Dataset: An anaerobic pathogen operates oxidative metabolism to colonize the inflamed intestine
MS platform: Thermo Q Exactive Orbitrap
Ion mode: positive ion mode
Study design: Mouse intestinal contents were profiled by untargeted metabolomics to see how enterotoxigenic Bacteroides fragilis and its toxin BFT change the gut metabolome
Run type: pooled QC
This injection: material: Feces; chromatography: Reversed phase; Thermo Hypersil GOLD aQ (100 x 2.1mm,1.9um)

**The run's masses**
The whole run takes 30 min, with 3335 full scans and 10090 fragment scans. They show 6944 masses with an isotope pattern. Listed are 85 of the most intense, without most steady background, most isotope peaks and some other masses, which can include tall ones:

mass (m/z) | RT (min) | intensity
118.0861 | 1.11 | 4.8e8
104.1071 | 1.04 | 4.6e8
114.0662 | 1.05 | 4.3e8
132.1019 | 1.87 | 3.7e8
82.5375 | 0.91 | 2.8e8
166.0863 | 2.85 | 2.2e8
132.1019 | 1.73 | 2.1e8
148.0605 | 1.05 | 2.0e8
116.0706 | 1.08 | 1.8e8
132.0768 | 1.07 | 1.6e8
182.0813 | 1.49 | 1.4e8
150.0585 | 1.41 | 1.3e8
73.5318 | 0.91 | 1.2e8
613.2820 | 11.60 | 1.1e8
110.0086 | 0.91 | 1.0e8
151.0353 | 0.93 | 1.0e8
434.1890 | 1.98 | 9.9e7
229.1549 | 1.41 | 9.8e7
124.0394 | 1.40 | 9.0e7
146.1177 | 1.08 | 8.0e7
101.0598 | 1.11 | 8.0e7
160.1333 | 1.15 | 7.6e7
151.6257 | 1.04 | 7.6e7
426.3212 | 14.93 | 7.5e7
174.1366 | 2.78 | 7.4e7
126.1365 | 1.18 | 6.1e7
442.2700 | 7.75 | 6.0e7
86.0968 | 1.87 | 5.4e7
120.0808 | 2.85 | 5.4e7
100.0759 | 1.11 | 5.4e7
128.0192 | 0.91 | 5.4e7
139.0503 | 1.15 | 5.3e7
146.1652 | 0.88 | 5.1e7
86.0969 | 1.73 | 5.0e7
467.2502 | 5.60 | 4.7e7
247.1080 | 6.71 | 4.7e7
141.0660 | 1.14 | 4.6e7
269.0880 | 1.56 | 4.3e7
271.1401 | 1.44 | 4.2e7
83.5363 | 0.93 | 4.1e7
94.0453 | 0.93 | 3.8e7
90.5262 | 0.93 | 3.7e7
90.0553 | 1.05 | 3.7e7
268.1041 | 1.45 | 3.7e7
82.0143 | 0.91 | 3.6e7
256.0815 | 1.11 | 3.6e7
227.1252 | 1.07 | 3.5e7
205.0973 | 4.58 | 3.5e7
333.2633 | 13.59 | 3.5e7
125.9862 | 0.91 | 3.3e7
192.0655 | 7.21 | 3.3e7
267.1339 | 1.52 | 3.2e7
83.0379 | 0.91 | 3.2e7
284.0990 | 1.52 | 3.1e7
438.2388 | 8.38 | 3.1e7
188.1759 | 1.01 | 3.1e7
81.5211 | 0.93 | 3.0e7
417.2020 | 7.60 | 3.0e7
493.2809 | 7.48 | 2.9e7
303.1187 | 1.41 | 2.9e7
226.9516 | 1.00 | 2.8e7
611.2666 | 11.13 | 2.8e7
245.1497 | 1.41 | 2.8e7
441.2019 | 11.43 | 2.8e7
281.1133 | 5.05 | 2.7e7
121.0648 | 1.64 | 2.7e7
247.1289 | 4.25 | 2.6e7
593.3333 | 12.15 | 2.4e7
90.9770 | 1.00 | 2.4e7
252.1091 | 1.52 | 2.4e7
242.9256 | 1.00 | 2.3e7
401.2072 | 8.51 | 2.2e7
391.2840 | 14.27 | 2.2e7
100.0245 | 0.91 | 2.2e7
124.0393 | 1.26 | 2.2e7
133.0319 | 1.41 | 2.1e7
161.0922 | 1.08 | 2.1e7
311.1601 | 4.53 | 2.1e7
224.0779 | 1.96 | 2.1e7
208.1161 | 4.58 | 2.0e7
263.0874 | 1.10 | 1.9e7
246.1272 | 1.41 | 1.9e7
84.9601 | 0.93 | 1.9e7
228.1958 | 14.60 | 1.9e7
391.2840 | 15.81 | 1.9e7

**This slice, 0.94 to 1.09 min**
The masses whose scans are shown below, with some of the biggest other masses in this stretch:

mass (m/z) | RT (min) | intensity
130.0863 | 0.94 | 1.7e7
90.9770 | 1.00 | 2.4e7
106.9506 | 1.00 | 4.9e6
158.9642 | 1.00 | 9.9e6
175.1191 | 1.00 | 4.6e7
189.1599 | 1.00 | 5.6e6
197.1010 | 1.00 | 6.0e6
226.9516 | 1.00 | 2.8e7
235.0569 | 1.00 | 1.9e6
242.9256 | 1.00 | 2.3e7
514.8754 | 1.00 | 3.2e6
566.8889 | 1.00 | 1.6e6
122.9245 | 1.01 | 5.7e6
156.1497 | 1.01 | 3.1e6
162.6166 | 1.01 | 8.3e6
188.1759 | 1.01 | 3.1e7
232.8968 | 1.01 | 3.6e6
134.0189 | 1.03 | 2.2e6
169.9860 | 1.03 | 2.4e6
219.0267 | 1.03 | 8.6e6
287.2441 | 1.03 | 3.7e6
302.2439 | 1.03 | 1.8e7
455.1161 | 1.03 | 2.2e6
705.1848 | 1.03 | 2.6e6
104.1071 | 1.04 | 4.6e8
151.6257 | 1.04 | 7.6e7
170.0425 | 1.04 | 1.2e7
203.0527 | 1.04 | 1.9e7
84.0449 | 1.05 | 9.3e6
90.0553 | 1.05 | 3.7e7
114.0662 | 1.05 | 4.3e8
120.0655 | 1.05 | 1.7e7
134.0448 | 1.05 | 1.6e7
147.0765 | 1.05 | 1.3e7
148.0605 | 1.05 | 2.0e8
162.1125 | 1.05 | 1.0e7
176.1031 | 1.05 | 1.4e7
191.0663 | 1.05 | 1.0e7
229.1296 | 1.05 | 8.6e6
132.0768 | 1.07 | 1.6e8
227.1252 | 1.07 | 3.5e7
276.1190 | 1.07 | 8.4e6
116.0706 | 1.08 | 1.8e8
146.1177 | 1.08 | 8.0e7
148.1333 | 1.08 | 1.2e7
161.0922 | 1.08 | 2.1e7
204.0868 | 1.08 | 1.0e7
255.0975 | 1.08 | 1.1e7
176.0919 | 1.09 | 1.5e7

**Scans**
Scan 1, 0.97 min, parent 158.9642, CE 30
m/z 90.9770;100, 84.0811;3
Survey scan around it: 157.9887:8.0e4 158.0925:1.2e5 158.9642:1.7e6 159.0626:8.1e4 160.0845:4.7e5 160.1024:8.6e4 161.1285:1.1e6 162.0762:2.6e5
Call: Reads as salt cluster ion.

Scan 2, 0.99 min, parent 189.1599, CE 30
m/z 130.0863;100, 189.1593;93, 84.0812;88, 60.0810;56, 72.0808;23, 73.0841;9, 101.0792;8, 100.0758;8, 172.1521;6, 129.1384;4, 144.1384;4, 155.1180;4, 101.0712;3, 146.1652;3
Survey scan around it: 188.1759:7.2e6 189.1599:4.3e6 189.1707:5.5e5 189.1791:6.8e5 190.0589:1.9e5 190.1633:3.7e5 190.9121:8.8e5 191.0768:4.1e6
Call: Ion formula C9H21N2O2+; adduct and structure open. Class: Carboxylic acids and derivatives.
Assigned peaks:
  60.0810 C3H10N+
  72.0808 C4H10N+
  84.0812 C5H10N+
  100.0758 C5H10NO+
  130.0863 C6H12NO2+
  189.1593 C9H21N2O2+ (precursor)

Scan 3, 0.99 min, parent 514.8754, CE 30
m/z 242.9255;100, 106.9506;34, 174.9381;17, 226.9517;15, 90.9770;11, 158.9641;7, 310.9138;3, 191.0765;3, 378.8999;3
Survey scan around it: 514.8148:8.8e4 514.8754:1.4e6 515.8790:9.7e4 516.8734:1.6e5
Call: Reads as inorganic or metal-containing ion.

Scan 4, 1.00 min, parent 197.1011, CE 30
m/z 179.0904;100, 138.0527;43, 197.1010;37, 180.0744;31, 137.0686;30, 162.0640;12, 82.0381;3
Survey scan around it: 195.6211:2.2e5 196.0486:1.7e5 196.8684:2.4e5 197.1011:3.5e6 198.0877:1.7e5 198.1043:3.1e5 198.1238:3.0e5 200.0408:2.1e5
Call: [M+Na]+, C6H14N4O2, N=C(N)NCCCC(N)C(=O)O, Arginine [level 2]. Class: Carboxylic acids and derivatives.
Assigned peaks:
  137.0686 C5H10N2NaO+
  138.0527 C5H9NNaO2+
  179.0904 C6H12N4NaO+
  180.0744 C6H11N3NaO2+
  197.1010 C6H14N4NaO2+ (precursor)

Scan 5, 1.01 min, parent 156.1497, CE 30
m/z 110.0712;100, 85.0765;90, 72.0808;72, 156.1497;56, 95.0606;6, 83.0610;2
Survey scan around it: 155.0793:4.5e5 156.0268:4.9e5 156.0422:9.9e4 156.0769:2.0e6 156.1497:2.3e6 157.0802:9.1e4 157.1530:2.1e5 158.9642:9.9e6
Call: C8H18N3+; most likely C8H17N3 as [M+H]+. No structure assigned. The spectrum may be mixed.
Assigned peaks:
  72.0808 C4H10N+
  85.0765 C4H9N2+
  156.1497 C8H18N3+ (precursor)

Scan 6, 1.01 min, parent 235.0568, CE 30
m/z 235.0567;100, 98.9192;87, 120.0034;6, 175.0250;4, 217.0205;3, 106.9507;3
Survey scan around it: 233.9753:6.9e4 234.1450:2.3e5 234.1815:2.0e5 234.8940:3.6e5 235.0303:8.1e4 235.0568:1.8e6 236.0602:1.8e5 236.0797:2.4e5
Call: Ion formula C6H13KN4NaO2+; adduct and structure open. This ion alone may not settle the call.

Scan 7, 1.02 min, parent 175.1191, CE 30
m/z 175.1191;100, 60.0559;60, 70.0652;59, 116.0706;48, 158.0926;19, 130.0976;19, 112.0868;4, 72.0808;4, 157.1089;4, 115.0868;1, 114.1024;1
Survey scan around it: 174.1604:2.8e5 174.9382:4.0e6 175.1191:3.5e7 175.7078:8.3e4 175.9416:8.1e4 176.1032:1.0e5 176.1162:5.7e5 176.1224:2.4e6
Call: Appears at about the same time as scan 4, and together they fit one molecule, C6H14N4O2, as [M+Na]+ there and [M+H]+ here. [M+H]+ of Arginine (C6H14N4O2); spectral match. N=C(N)NCCCC(N)C(=O)O. (Organic acids and derivatives / Carboxylic acids and derivatives).
Assigned peaks:
  70.0652 C4H8N+
  72.0808 C4H10N+
  112.0868 C5H10N3+
  114.1024 C5H12N3+
  115.0868 C5H11N2O+
  116.0706 C5H10NO2+ from *CCCC(N)C(=O)O
  130.0976 C5H12N3O+
  157.1089 C6H13N4O+
  158.0926 C6H12N3O2+
  175.1191 C6H15N4O2+ (precursor)

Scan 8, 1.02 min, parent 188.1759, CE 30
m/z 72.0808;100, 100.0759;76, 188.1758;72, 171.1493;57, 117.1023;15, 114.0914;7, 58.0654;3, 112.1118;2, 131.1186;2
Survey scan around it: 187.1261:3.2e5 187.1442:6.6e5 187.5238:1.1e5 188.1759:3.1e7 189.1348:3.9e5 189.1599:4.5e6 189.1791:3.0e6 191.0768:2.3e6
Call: C9H21N3O, seen as [M+H]+. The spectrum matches N1-Acetylspermidine, CC(=O)NCCCNCCCCN (MSI level 2). Class: Carboximidic acids and derivatives.
Assigned peaks:
  58.0654 C3H8N+
  72.0808 C4H10N+ from *CCCCN
  100.0759 C5H10NO+ from *CCCNC(C)=O
  112.1118 C7H14N+
  114.0914 C6H12NO+
  117.1023 C5H13N2O+ from *NCCCNC(C)=O
  131.1186 C6H15N2O+ from *CNCCCNC(C)=O
  171.1493 C9H19N2O+
  188.1758 C9H22N3O+ (precursor)

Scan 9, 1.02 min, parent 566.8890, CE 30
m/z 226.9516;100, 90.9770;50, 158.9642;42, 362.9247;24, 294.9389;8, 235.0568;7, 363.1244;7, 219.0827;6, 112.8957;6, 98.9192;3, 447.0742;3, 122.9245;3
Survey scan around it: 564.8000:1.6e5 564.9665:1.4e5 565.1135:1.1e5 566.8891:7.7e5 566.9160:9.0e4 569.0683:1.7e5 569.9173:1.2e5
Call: Reads as salt cluster ion.

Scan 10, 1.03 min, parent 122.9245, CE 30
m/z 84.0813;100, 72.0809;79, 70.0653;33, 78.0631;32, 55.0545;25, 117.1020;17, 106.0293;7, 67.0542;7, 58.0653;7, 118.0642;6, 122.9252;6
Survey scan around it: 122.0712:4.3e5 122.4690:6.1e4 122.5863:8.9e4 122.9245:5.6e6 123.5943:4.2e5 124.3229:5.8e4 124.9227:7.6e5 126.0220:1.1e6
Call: Not annotated.

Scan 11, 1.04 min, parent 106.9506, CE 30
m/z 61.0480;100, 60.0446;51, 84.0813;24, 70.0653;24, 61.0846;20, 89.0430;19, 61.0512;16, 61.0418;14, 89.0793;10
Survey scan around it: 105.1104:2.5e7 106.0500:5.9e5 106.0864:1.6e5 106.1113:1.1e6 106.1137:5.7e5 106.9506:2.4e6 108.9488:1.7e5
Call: Not annotated.

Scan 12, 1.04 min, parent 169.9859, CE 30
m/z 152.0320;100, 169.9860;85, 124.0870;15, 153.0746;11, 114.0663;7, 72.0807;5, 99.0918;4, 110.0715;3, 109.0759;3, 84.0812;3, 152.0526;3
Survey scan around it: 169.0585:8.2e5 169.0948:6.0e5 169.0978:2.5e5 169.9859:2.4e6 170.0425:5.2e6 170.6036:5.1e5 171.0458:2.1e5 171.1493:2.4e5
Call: Unassigned. The spectrum may be mixed.

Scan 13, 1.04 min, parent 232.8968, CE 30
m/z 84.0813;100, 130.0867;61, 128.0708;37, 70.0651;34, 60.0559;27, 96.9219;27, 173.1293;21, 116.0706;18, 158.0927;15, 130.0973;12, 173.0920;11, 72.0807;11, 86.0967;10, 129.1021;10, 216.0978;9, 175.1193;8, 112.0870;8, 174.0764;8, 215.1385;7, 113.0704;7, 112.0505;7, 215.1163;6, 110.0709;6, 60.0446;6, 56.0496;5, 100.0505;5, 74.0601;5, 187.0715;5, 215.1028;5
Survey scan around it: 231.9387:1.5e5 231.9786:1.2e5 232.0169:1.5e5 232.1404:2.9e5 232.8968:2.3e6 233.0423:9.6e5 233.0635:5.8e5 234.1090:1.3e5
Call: Likely salt cluster ion: C2H2O4ClNa3K+. This scan alone may not settle the call.

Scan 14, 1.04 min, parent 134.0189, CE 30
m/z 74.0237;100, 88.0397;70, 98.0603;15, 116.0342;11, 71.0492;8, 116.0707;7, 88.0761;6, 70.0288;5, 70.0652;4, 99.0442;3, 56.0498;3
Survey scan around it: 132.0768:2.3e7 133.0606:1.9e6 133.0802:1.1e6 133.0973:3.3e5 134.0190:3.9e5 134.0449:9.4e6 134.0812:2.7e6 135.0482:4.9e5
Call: No confident match or formula. The spectrum may be mixed.

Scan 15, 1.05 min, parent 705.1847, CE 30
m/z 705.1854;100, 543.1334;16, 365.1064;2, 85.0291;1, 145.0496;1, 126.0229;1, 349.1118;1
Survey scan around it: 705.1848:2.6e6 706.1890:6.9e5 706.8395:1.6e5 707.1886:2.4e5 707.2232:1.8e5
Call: Tentative composition C27H38NaO20+.
Assigned peaks:
  85.0291 C4H5O2+
  145.0496 C6H9O4+
  365.1064 C12H22NaO11+
  543.1334 C21H28NaO15+
  705.1854 C27H38NaO20+ (precursor)

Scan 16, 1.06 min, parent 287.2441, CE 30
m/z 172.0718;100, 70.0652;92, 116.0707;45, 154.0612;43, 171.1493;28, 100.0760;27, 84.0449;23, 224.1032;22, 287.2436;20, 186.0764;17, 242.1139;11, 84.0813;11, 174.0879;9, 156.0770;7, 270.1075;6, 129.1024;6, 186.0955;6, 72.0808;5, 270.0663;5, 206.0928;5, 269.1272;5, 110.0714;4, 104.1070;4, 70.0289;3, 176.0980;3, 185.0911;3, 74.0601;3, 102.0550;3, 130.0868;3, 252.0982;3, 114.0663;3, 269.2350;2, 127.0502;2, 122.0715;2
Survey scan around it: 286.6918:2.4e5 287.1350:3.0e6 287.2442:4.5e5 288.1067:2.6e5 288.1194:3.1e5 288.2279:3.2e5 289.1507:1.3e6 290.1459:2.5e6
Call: Fragments with one fitting formula: 171.1493 C9H19N2O+, 129.1024 C6H13N2O+, 116.0707 C5H10NO2+, 100.0760 C5H10NO+, 84.0813 C5H10N+, 84.0449 C4H6NO+, 72.0808 C4H10N+, 70.0652 C4H8N+. Possible markers: 84.0449 (glutamate or glutamine fragment), 70.0652 (proline immonium). The spectrum may be mixed.

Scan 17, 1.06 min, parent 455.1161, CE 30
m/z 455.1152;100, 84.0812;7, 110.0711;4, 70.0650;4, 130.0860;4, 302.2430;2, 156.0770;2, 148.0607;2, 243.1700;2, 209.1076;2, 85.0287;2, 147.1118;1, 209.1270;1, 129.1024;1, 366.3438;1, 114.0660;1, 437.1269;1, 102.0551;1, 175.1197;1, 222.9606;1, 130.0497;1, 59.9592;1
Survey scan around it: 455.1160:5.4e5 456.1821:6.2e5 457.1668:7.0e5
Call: Fragments with one fitting formula: 156.0770 C6H10N3O2+, 148.0607 C5H10NO4+, 130.0860 C6H12NO2+, 130.0497 C5H8NO3+, 129.1024 C6H13N2O+, 114.0660 C4H8N3O+, 110.0711 C5H8N3+, 102.0551 C4H8NO2+, 85.0287 C4H5O2+, 84.0812 C5H10N+, 70.0650 C4H8N+. Possible markers: 110.0711 (histidine immonium), 84.0812 (lysine or pipecolate immonium), 70.0650 (proline immonium).

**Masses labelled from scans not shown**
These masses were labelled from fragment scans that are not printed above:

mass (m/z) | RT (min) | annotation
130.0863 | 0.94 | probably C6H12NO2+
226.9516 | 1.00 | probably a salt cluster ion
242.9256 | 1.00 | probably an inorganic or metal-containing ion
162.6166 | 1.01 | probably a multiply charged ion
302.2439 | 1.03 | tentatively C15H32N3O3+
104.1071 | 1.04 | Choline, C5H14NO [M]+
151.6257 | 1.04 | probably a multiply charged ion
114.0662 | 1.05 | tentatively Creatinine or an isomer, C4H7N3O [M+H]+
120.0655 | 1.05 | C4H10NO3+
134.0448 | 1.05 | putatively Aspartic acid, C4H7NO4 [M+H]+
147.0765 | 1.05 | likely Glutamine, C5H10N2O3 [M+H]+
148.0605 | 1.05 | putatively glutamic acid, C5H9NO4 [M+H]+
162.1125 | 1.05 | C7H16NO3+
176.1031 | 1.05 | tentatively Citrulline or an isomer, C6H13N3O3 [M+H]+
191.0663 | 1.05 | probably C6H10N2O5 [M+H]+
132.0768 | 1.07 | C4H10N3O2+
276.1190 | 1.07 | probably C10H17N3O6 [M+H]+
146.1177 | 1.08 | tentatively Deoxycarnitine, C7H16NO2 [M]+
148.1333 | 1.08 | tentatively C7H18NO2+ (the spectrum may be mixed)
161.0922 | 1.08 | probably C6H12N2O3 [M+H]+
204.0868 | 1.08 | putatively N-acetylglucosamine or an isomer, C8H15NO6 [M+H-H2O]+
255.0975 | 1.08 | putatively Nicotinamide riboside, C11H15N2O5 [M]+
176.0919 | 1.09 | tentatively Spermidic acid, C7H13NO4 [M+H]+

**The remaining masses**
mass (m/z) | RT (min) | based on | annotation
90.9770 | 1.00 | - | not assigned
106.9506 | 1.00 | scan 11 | not assigned
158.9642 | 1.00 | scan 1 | probably a salt cluster ion
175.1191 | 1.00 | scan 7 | putatively Arginine, C6H14N4O2 [M+H]+
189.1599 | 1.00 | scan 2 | C9H21N2O2+
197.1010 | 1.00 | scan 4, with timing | probably [M+Na]+ of the molecule that gives 175.1191 (putatively Arginine)
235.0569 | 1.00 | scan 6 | probably C6H13KN4NaO2+
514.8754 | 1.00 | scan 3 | probably an inorganic or metal-containing ion
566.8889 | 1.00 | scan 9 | probably a salt cluster ion
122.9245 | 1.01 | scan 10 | not assigned
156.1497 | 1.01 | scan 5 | probably C8H17N3 [M+H]+ (the spectrum may be mixed)
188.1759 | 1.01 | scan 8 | putatively N1-Acetylspermidine, C9H21N3O [M+H]+
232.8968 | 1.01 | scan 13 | probably a salt cluster ion
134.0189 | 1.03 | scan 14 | not assigned
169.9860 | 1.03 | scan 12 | not assigned
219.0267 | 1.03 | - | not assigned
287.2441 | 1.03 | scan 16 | not assigned
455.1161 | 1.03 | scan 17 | not assigned
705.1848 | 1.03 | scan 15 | tentatively C27H38NaO20+
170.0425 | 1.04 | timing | probably [M+Na]+ of the molecule that gives 148.0605 (putatively glutamic acid)
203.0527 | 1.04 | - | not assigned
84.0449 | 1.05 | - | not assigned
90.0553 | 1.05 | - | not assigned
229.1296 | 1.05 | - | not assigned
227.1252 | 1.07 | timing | probably [2M+H]+ of the molecule that gives 114.0662 (tentatively Creatinine or an isomer)
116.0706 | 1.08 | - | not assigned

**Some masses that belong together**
- At 1.00 min, 2 masses probably come from one molecule, putatively Arginine (C6H14N4O2): 175.1191 [M+H]+ and 197.1010 [M+Na]+.
- At 1.05 min, 2 masses probably come from one molecule, putatively glutamic acid (C5H9NO4): 148.0605 [M+H]+ and 170.0425 [M+Na]+.
- At 1.05 min, 2 masses probably come from one molecule, tentatively Creatinine or an isomer (C4H7N3O): 114.0662 [M+H]+ and 227.1252 [2M+H]+.